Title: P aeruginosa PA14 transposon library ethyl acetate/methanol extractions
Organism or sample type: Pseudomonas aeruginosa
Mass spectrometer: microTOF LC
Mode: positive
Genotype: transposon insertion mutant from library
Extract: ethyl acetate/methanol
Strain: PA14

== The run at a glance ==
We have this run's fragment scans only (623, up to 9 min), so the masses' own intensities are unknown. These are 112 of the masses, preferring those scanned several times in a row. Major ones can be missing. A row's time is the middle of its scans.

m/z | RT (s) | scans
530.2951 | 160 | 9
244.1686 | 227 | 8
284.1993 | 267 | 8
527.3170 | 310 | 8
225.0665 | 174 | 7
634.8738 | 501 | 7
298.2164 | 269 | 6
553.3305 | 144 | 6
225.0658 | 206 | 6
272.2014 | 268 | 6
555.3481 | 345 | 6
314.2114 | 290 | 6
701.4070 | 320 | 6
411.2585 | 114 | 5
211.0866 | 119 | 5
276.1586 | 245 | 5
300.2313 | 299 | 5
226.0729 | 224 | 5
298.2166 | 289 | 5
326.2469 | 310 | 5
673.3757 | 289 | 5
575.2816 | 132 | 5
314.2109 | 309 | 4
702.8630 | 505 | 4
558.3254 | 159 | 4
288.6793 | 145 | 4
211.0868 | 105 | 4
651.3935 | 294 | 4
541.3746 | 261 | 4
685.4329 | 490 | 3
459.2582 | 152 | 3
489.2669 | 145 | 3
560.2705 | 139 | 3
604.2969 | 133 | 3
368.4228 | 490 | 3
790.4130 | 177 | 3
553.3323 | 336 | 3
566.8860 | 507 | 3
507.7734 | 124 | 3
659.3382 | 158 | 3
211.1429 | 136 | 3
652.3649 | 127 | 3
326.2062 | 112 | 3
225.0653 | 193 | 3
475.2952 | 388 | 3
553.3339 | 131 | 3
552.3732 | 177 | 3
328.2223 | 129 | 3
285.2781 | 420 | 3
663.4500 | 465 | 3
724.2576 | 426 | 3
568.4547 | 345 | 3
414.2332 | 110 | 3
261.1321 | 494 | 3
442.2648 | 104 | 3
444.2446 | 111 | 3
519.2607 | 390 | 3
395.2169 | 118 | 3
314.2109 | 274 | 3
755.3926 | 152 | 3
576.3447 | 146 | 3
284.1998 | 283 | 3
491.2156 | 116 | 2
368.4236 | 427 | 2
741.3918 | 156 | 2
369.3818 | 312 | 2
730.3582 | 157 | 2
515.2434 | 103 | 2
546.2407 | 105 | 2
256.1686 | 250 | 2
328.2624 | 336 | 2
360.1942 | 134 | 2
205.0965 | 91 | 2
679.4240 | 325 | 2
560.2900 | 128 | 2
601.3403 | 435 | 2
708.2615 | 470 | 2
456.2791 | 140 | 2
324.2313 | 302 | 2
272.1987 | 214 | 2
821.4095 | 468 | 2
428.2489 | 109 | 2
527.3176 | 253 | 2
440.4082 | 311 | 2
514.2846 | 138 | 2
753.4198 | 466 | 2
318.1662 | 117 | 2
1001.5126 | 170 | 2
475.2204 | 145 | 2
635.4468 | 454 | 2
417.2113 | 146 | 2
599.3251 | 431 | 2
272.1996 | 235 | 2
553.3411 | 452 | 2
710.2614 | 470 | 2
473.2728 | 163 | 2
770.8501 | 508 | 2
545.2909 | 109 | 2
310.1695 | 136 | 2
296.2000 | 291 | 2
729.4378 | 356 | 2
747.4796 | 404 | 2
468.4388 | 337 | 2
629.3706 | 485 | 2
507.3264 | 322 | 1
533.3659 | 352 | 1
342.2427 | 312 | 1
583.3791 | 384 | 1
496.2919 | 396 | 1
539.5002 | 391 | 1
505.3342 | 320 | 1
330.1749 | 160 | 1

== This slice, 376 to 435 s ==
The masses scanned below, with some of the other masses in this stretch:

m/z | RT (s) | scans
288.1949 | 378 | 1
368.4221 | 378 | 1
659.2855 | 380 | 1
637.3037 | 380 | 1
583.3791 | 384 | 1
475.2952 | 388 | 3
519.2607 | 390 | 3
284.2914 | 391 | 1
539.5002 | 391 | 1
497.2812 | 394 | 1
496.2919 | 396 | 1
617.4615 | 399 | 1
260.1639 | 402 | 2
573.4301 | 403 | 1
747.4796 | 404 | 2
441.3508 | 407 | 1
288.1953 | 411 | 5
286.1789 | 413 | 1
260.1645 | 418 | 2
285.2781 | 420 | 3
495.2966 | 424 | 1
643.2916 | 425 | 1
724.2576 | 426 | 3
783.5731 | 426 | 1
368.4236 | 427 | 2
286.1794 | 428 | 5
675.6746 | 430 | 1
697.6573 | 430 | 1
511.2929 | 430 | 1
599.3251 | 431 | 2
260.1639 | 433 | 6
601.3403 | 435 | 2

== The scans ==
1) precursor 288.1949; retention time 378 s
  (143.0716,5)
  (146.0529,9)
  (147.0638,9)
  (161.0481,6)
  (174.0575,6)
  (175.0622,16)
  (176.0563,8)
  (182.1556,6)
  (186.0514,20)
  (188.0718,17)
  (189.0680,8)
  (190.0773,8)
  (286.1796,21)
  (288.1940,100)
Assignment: Ion formula probably C18H26NO2+. A better scan would help confirm this.

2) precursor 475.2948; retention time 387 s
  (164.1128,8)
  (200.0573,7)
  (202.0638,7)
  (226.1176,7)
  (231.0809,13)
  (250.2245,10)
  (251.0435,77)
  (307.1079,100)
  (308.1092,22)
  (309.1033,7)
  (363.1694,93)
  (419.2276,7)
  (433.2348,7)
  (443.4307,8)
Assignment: [M+H]+ of C28H43O4P; best candidate, uncertain: bis(2,4-ditert-butylphenyl) hydrogen phosphate, CC(C)(C)c1ccc(OP(=O)(O)Oc2ccc(C(C)(C)C)cc2C(C)(C)C)c(C(C)(C)C)c1. (p = 0.69).
Peaks:
363.1694 C20H28O4P+
307.1079 C16H20O4P+
231.0809 C17H11O+
Possible structures for C28H43O4P [M+H]+ (probability):
bis(2,4-ditert-butylphenyl) hydrogen phosphate, CC(C)(C)c1ccc(OP(=O)(O)Oc2ccc(C(C)(C)C)cc2C(C)(C)C)c(C(C)(C)C)c1, p=69%
not listed, p=31%

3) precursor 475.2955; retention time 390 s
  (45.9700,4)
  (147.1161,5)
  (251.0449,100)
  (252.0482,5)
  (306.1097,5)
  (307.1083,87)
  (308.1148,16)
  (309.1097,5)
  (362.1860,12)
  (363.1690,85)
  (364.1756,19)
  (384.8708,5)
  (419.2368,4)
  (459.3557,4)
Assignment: [M+H]+ of C28H43O4P; best candidate, uncertain: bis(2,4-ditert-butylphenyl) hydrogen phosphate, CC(C)(C)c1ccc(OP(=O)(O)Oc2ccc(C(C)(C)C)cc2C(C)(C)C)c(C(C)(C)C)c1. (p = 0.56).
Peaks:
363.1690 C20H28O4P+
307.1083 C16H20O4P+
251.0449 C12H12O4P+
147.1161 C11H15+
Possible structures for C28H43O4P [M+H]+ (probability):
bis(2,4-ditert-butylphenyl) hydrogen phosphate, CC(C)(C)c1ccc(OP(=O)(O)Oc2ccc(C(C)(C)C)cc2C(C)(C)C)c(C(C)(C)C)c1, p=56%
not listed, p=44%

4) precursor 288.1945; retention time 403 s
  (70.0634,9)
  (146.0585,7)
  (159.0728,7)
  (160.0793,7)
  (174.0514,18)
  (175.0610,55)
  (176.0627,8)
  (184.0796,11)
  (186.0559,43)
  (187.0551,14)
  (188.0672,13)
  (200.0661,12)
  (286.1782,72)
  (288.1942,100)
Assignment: Ion formula probably C18H26NO2+. A better scan would help confirm this.

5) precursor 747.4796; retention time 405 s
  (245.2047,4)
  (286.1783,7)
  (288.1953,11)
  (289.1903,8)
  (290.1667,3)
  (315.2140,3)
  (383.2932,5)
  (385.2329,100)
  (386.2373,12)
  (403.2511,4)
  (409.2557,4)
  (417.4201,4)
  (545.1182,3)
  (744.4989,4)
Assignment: Ion formula probably C44H68NaO8+. A better scan would help confirm this. (p = 0.80)

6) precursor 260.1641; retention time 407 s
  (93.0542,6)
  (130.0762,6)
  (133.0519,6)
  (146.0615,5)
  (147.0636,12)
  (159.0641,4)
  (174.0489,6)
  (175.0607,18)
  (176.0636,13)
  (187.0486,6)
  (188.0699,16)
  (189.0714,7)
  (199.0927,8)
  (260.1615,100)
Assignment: [M+H]+ of C16H21NO2; probably 2-heptyl-3-hydroxy-4(1H)-Quinolone, CCCCCCCc1nc2ccccc2c(O)c1O or a near isomer.

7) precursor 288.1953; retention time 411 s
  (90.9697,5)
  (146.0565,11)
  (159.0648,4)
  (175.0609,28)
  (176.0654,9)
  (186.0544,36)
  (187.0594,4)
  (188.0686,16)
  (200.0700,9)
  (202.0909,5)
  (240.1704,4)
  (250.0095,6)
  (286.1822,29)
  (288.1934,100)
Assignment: Ion formula probably C18H26NO2+. A better scan would help confirm this.

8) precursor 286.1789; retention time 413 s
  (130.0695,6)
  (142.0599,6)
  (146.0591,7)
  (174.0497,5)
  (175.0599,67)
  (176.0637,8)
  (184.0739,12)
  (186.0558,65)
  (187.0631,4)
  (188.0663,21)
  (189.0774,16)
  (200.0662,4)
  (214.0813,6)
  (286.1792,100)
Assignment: Likely formula C18H23NO2 ([M+H]+, ion C18H24NO2+). A better scan would help confirm this. (p = 0.74).
Peaks:
286.1792 C18H24NO2+ precursor
186.0558 C11H8NO2+
146.0591 C9H8NO+
Possible structures for C18H23NO2 [M+H]+ (probability):
1-hydroxy-2-(non-1-en-1-yl)quinolin-4-one, CCCCCCCC=Cc1cc(=O)c2ccccc2n1O, p=27%
CCCCCCCC=Cc1[nH]c2ccccc2c(=O)c1O (in silico), p=5%
not listed, p=68%

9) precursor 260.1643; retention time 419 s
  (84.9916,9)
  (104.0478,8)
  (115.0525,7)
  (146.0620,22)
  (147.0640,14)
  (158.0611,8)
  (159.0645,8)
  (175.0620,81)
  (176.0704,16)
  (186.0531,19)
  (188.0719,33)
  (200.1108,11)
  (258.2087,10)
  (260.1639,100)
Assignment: Likely formula C16H21NO2 ([M+H]+, ion C16H22NO2+). (p = 0.76).
Peaks:
260.1639 C16H22NO2+ precursor
188.0719 C11H10NO2+ loss of C5H12
176.0704 C10H10NO2+ loss of C6H12
158.0611 C10H8NO+
115.0525 C9H7+
104.0478 C7H6N+
Possible structures for C16H21NO2 [M+H]+ (probability):
2-heptyl-3-hydroxy-4(1H)-Quinolone, CCCCCCCc1nc2ccccc2c(O)c1O, p=38%
not listed, p=62%

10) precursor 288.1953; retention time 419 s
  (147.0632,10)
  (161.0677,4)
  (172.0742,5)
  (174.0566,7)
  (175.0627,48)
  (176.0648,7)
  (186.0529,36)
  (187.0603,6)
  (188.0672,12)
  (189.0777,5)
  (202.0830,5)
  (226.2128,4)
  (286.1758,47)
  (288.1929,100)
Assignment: Ion formula probably C18H26NO2+. A better scan would help confirm this.

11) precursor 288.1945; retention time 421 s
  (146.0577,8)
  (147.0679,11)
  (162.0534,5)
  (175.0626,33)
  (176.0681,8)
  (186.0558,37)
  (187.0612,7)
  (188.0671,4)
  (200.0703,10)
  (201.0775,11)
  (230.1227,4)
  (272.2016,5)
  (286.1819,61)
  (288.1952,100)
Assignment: Composition C18H26NO2+; not identified further.

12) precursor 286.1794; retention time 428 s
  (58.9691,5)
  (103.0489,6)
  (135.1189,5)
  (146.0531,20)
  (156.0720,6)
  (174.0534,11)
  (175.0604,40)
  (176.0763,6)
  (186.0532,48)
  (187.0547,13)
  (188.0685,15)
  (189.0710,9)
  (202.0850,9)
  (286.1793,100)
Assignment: Probably not a sample metabolite as such: calcium adduct ion, CaC15H29NNa+. (p = 0.79)

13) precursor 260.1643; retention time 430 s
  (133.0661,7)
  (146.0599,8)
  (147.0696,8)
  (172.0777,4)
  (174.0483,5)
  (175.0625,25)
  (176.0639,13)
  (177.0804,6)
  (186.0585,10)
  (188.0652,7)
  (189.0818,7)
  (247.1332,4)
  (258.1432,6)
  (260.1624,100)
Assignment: Likely formula C16H21NO2 ([M+H]+, ion C16H22NO2+). A better scan would help confirm this. (p = 0.74).
Peaks:
260.1624 C16H22NO2+ precursor
172.0777 C11H10NO+ loss of C5H12O
146.0599 C9H8NO+
133.0661 C9H9O+
Possible structures for C16H21NO2 [M+H]+ (probability):
2-heptyl-3-hydroxy-4(1H)-Quinolone, CCCCCCCc1nc2ccccc2c(O)c1O, p=26%
not listed, p=74%

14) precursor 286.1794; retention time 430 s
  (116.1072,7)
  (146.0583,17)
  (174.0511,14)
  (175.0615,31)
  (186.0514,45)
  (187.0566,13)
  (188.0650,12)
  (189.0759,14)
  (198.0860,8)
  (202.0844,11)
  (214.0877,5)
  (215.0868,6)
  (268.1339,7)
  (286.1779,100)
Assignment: Ion formula probably C18H24NO2+. A better scan would help confirm this.

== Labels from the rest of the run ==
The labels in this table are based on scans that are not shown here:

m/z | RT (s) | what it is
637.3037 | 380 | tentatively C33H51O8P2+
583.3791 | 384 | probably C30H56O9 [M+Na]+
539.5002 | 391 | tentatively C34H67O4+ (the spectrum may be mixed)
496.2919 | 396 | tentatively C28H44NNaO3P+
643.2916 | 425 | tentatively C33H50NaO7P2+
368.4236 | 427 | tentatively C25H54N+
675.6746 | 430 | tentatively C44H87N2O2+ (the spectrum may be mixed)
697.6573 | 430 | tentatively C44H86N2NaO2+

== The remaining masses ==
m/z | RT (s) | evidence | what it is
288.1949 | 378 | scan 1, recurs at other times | tentatively C18H26NO2+ (perhaps background, or a peak's tail)
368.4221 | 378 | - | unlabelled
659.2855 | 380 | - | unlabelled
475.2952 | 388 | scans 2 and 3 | tentatively bis(2,4-ditert-butylphenyl) hydrogen phosphate, C28H43O4P [M+H]+, usually a lab contaminant
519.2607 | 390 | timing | probably [M+2Na-H]+ of the molecule that gives 475.2952 (C28H43O4P), usually a lab contaminant
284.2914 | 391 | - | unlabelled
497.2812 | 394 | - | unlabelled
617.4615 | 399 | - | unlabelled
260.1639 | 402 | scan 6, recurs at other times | likely 2-heptyl-3-hydroxy-4(1H)-Quinolone or an isomer, C16H21NO2 [M+H]+ (perhaps background, or a peak's tail)
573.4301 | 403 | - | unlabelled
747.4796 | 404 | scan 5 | tentatively C44H68NaO8+
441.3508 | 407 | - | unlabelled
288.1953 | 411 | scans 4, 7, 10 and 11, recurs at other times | tentatively C18H26NO2+ (perhaps background, or a peak's tail)
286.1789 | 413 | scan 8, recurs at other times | probably C18H23NO2 [M+H]+ (perhaps background, or a peak's tail)
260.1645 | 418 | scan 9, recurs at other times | probably C16H21NO2 [M+H]+ (perhaps background, or a peak's tail)
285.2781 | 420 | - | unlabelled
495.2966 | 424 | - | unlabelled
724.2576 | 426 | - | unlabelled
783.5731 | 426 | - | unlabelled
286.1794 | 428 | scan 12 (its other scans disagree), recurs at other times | probably a calcium adduct ion (perhaps background, or a peak's tail)
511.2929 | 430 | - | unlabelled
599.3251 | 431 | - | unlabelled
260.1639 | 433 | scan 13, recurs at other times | probably C16H21NO2 [M+H]+ (perhaps background, or a peak's tail)
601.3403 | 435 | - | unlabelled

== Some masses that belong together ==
- At 388 s, 2 masses probably come from one molecule, tentatively bis(2,4-ditert-butylphenyl) hydrogen phosphate (C28H43O4P), usually a lab contaminant: 475.2952 [M+H]+ and 519.2607 [M+2Na-H]+.